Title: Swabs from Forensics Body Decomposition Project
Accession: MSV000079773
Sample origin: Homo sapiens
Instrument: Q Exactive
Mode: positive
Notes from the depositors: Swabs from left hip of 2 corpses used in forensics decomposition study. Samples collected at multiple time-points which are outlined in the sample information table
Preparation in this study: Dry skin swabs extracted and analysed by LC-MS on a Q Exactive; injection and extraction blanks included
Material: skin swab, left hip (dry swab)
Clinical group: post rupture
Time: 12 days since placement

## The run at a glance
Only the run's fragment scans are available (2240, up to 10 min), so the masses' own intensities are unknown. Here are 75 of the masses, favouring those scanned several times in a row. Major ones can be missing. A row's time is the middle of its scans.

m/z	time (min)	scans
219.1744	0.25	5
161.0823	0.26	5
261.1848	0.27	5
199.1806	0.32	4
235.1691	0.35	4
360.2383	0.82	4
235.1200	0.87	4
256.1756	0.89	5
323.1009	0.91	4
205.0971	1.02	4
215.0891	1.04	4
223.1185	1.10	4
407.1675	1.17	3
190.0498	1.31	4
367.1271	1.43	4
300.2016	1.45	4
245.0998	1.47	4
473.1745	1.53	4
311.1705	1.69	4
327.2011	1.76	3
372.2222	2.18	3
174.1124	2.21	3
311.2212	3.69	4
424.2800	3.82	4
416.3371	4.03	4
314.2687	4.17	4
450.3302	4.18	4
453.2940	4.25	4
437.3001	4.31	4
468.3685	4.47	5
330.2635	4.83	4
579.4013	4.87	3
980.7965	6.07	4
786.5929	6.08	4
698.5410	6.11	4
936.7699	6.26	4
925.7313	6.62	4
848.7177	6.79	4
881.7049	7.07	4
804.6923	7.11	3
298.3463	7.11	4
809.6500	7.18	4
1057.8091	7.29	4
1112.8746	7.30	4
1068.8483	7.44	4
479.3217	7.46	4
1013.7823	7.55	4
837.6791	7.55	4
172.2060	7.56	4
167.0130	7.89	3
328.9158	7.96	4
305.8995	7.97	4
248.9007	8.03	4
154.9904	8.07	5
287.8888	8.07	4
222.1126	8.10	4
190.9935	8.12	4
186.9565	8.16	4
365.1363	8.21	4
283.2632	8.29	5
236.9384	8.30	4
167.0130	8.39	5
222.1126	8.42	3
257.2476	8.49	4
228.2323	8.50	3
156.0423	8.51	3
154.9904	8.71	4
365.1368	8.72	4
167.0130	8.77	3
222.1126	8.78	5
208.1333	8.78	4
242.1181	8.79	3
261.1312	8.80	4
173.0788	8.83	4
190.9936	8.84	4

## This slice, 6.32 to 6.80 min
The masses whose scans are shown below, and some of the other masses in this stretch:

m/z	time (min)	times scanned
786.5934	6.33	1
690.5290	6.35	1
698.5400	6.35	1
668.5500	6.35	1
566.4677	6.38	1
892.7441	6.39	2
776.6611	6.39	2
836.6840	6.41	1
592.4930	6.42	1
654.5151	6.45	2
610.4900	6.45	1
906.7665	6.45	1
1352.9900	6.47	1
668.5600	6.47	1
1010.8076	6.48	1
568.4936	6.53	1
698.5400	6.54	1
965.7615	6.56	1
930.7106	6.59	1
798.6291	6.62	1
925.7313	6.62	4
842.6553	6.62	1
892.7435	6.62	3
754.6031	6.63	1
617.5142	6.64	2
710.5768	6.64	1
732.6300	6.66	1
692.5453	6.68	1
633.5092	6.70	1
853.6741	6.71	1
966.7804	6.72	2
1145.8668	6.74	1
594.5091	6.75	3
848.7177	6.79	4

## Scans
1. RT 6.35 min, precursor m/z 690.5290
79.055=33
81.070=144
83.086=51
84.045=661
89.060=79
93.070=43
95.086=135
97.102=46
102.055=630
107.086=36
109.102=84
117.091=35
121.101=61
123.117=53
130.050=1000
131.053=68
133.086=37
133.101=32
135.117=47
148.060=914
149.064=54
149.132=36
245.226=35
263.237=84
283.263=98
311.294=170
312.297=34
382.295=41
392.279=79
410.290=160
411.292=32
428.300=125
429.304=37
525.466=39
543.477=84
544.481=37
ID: Likely formula C41H71NO7 ([M+H]+, ion C41H72NO7+).
Peaks: m/z 81.070 C6H9+; m/z 83.086 C6H11+; m/z 84.045 C4H6NO+; m/z 93.070 C7H9+; m/z 95.086 C7H11+; m/z 97.102 C7H13+; m/z 102.055 C4H8NO2+; m/z 109.102 C8H13+; m/z 121.101 C9H13+; m/z 123.117 C9H15+; m/z 130.050 C5H8NO3+; m/z 135.117 C10H15+; m/z 148.060 C5H10NO4+; m/z 263.237 C18H31O+; m/z 283.263 C18H35O2+; m/z 311.294 C20H39O2+; m/z 382.295 C22H40NO4+; m/z 392.279 C23H38NO4+; m/z 410.290 C23H40NO5+; m/z 428.300 C23H42NO6+; m/z 543.477 C36H63O3+

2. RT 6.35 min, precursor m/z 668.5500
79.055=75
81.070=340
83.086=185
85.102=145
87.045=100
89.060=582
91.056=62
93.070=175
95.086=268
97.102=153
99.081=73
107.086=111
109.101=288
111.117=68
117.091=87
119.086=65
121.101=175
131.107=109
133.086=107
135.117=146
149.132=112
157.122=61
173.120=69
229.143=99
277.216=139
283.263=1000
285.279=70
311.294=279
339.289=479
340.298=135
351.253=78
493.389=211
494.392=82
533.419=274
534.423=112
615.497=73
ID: Low-mass fragments fit 149.132 C11H17+, 135.117 C10H15+, 121.101 C9H13+, 119.086 C9H11+, 111.117 C8H15+, 109.101 C8H13+, 107.086 C8H11+, 97.102 C7H13+, 95.086 C7H11+, 93.070 C7H9+, 89.060 C4H9O2+, 87.045 C4H7O2+, 85.102 C6H13+, 83.086 C6H11+, 81.070 C6H9+, 79.055 C6H7+. Often a marker: 89.060 (polyethylene glycol unit); isomers are possible. Formula: undetermined. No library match.

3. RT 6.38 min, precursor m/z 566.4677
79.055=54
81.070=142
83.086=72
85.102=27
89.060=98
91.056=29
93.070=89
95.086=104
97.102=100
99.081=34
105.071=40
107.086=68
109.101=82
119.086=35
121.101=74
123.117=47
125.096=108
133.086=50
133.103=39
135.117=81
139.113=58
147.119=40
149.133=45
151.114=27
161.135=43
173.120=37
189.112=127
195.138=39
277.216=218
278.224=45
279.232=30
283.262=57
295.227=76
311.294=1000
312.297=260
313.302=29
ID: Low-mass fragments fit 135.117 C10H15+, 121.101 C9H13+, 109.101 C8H13+, 107.086 C8H11+, 97.102 C7H13+, 95.086 C7H11+, 93.070 C7H9+, 89.060 C4H9O2+, 83.086 C6H11+, 81.070 C6H9+, 79.055 C6H7+. Formula: undetermined. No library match.

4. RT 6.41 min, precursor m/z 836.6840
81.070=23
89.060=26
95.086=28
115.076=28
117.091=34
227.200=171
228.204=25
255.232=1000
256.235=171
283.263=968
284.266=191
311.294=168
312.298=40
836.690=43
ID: Tentatively CCCCCCCCCCCCCCCCCC(=O)OCCOCCOCCOCCOCCOCCOCCOCCOC(=O)CCCCCCCCCCC or a related isomer (C46H90O11, [M+NH4]+).
Peaks: m/z 227.200 C14H27O2+; m/z 255.232 C16H31O2+; m/z 283.263 C18H35O2+; m/z 311.294 C20H39O2+; m/z 836.690 C46H94NO11+ precursor

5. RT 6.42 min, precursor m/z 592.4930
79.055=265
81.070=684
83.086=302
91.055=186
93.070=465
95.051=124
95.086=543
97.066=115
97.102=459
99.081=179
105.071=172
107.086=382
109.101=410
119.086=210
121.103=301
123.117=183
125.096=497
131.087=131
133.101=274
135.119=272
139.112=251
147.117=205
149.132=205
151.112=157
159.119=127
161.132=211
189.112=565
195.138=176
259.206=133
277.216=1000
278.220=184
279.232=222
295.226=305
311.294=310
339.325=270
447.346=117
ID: Ion formula probably C36H66NO5+.
Peaks: m/z 79.055 C6H7+; m/z 81.070 C6H9+; m/z 83.086 C6H11+; m/z 91.055 C7H7+; m/z 93.070 C7H9+; m/z 95.086 C7H11+; m/z 97.102 C7H13+; m/z 99.081 C6H11O+; m/z 107.086 C8H11+; m/z 109.101 C8H13+; m/z 119.086 C9H11+; m/z 123.117 C9H15+; m/z 125.096 C8H13O+; m/z 139.112 C9H15O+; m/z 147.117 C11H15+; m/z 149.132 C11H17+; m/z 151.112 C10H15O+; m/z 161.132 C12H17+; m/z 189.112 C9H17O4+; m/z 195.138 C12H19O2+; m/z 259.206 C18H27O+; m/z 277.216 C18H29O2+; m/z 279.232 C18H31O2+; m/z 295.226 C18H31O3+; m/z 311.294 C20H39O2+; m/z 339.325 C22H43O2+; m/z 447.346 C28H47O4+

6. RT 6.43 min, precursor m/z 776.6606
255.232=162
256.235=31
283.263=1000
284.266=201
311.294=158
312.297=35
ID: Ion formula probably C44H90NO9+.
Ranked candidates for C44H86O9 [M+NH4]+: CCCCCCCCCCCCCCCC(=O)OCCOCCOCCOCCOCCOCCOC(=O)CCCCCCCCCCCCCCC (45%); other (55%)
Peaks: m/z 255.232 C16H31O2+; m/z 283.263 C18H35O2+; m/z 311.294 C20H39O2+

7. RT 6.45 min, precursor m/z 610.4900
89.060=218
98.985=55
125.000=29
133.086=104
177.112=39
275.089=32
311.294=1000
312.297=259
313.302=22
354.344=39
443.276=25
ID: Tentatively CCCCCCCCCCCCCCCCCC(=O)OCCOCCOCCOCCOCCOCCOCCO or a related isomer (C32H64O9, [M+NH4]+).
Peaks: m/z 311.294 C20H39O2+

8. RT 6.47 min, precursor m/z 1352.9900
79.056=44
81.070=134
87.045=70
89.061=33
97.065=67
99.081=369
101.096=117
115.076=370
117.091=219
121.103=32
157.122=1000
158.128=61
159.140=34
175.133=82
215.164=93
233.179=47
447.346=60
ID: Low-mass fragments fit 99.081 C6H11O+, 97.065 C6H9O+, 87.045 C4H7O2+, 81.070 C6H9+. Formula: undetermined. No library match.

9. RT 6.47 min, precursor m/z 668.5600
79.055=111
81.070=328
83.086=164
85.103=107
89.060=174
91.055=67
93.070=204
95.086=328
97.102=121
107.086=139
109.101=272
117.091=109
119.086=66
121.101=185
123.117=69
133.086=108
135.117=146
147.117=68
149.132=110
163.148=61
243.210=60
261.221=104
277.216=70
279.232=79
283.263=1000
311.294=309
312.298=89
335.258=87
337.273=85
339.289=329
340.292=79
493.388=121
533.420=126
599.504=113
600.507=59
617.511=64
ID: Low-mass fragments fit 163.148 C12H19+, 149.132 C11H17+, 147.117 C11H15+, 135.117 C10H15+, 123.117 C9H15+, 121.101 C9H13+, 119.086 C9H11+, 109.101 C8H13+, 107.086 C8H11+, 97.102 C7H13+, 95.086 C7H11+, 93.070 C7H9+, 91.055 C7H7+, 89.060 C4H9O2+, 83.086 C6H11+, 81.070 C6H9+, 79.055 C6H7+. Often a marker: 89.060 (polyethylene glycol unit); isomers are possible. Formula: undetermined. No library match.

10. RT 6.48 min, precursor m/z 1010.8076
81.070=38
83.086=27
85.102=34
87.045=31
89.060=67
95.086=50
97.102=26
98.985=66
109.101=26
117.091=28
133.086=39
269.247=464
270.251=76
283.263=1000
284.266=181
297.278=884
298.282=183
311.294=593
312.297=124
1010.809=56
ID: Low-mass fragments fit 95.086 C7H11+, 89.060 C4H9O2+. Formula: undetermined. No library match.

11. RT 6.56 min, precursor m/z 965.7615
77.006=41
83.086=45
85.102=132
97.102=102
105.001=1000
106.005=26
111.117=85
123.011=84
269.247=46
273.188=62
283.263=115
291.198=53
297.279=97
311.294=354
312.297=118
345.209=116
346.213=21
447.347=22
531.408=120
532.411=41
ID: Low-mass fragments fit 111.117 C8H15+, 97.102 C7H13+, 85.102 C6H13+. Formula: undetermined. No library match.

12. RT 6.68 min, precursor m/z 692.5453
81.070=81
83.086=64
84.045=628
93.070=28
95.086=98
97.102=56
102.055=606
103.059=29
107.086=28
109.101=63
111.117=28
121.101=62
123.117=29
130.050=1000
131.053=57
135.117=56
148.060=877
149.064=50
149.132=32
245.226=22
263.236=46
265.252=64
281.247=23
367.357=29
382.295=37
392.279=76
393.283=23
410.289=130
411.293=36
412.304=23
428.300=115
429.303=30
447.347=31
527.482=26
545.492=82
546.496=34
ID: Likely formula C41H73NO7 ([M+H]+, ion C41H74NO7+).
Peaks: m/z 81.070 C6H9+; m/z 83.086 C6H11+; m/z 84.045 C4H6NO+; m/z 95.086 C7H11+; m/z 97.102 C7H13+; m/z 102.055 C4H8NO2+; m/z 109.101 C8H13+; m/z 121.101 C9H13+; m/z 130.050 C5H8NO3+; m/z 135.117 C10H15+; m/z 148.060 C5H10NO4+; m/z 263.236 C18H31O+; m/z 265.252 C18H33O+; m/z 392.279 C23H38NO4+; m/z 410.289 C23H40NO5+; m/z 428.300 C23H42NO6+; m/z 545.492 C36H65O3+

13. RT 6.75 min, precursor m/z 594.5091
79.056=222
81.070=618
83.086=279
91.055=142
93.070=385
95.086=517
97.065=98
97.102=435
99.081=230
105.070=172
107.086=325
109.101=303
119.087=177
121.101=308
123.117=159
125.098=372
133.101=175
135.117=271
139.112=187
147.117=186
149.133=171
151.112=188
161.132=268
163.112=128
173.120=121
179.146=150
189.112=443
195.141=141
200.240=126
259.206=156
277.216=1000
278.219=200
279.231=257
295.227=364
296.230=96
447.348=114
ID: Likely formula C36H64O5 ([M+NH4]+, ion C36H68NO5+).
Peaks: m/z 81.070 C6H9+; m/z 83.086 C6H11+; m/z 91.055 C7H7+; m/z 93.070 C7H9+; m/z 95.086 C7H11+; m/z 97.065 C6H9O+; m/z 97.102 C7H13+; m/z 99.081 C6H11O+; m/z 105.070 C8H9+; m/z 107.086 C8H11+; m/z 109.101 C8H13+; m/z 121.101 C9H13+; m/z 123.117 C9H15+; m/z 135.117 C10H15+; m/z 139.112 C9H15O+; m/z 147.117 C11H15+; m/z 149.133 C11H17+; m/z 151.112 C10H15O+; m/z 161.132 C12H17+; m/z 163.112 C11H15O+; m/z 173.120 C12H15N+•; m/z 189.112 C9H17O4+; m/z 259.206 C18H27O+; m/z 277.216 C18H29O2+; m/z 279.231 C18H31O2+; m/z 295.227 C18H31O3+

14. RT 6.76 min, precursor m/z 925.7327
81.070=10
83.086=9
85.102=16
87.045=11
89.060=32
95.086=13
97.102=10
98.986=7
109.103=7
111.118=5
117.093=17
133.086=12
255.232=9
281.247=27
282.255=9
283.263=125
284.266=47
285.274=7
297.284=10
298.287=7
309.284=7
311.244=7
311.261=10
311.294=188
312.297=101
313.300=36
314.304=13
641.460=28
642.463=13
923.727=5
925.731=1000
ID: Low-mass fragments fit 97.102 C7H13+, 95.086 C7H11+, 89.060 C4H9O2+, 87.045 C4H7O2+, 85.102 C6H13+, 81.070 C6H9+. Often a marker: 89.060 (polyethylene glycol unit); isomers are possible. Formula: undetermined. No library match.

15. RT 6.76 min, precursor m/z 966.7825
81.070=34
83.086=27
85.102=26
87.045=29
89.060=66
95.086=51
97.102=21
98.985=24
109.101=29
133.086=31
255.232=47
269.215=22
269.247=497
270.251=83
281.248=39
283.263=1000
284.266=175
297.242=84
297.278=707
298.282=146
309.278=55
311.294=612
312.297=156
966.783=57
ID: Low-mass fragments fit 95.086 C7H11+, 89.060 C4H9O2+. Formula: undetermined. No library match.

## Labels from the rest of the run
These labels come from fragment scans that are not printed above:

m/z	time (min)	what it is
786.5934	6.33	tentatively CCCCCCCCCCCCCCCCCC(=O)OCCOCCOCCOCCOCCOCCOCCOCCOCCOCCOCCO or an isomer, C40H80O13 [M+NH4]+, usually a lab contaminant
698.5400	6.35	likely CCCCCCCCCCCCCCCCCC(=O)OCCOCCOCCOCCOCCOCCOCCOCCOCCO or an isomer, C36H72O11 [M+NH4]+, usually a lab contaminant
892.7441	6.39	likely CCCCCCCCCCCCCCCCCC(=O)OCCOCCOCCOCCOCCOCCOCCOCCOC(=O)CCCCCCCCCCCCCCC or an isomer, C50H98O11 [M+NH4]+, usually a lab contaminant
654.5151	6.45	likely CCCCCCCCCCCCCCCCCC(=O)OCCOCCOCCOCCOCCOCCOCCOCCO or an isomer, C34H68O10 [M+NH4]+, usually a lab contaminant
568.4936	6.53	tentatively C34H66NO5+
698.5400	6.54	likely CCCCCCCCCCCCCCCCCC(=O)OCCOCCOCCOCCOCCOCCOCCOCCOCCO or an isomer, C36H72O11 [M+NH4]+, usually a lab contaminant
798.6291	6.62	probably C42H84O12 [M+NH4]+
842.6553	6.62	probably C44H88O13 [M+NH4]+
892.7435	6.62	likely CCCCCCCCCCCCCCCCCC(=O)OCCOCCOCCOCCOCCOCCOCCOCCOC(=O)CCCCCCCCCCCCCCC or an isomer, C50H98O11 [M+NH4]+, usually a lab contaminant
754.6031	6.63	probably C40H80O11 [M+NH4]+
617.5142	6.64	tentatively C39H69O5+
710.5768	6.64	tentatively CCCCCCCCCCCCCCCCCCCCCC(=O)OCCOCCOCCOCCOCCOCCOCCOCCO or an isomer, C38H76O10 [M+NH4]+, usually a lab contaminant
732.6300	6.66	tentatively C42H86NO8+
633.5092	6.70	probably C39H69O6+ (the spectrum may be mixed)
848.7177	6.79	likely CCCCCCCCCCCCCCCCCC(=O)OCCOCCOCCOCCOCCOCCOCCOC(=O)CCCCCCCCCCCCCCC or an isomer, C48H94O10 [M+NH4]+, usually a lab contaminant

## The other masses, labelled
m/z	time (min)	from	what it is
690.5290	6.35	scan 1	probably C41H71NO7 [M+H]+
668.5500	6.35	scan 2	unknown
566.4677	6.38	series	probably a PEG-type polymer or detergent, in a series with steps of C2H4O
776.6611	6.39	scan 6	tentatively C44H90NO9+
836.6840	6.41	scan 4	tentatively CCCCCCCCCCCCCCCCCC(=O)OCCOCCOCCOCCOCCOCCOCCOCCOC(=O)CCCCCCCCCCC or an isomer, C46H90O11 [M+NH4]+, usually a lab contaminant
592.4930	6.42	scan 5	tentatively C36H66NO5+
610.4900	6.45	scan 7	tentatively CCCCCCCCCCCCCCCCCC(=O)OCCOCCOCCOCCOCCOCCOCCO or an isomer, C32H64O9 [M+NH4]+, usually a lab contaminant
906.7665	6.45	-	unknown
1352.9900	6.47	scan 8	unknown
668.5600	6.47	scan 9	unknown
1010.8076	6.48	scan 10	unknown
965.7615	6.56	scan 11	unknown
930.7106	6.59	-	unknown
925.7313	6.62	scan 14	unknown
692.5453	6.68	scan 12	probably C41H73NO7 [M+H]+
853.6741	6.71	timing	probably [M+Na]+ of the molecule that gives 848.7177 (C48H94O10), usually a lab contaminant
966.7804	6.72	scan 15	unknown
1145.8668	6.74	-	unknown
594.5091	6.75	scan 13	probably C36H64O5 [M+NH4]+

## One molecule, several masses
- At 6.79 min, 2 masses probably come from one molecule, likely CCCCCCCCCCCCCCCCCC(=O)OCCOCCOCCOCCOCCOCCOCCOC(=O)CCCCCCCCCCCCCCC or an isomer (C48H94O10), usually a lab contaminant: 848.7177 [M+NH4]+ and 853.6741 [M+Na]+.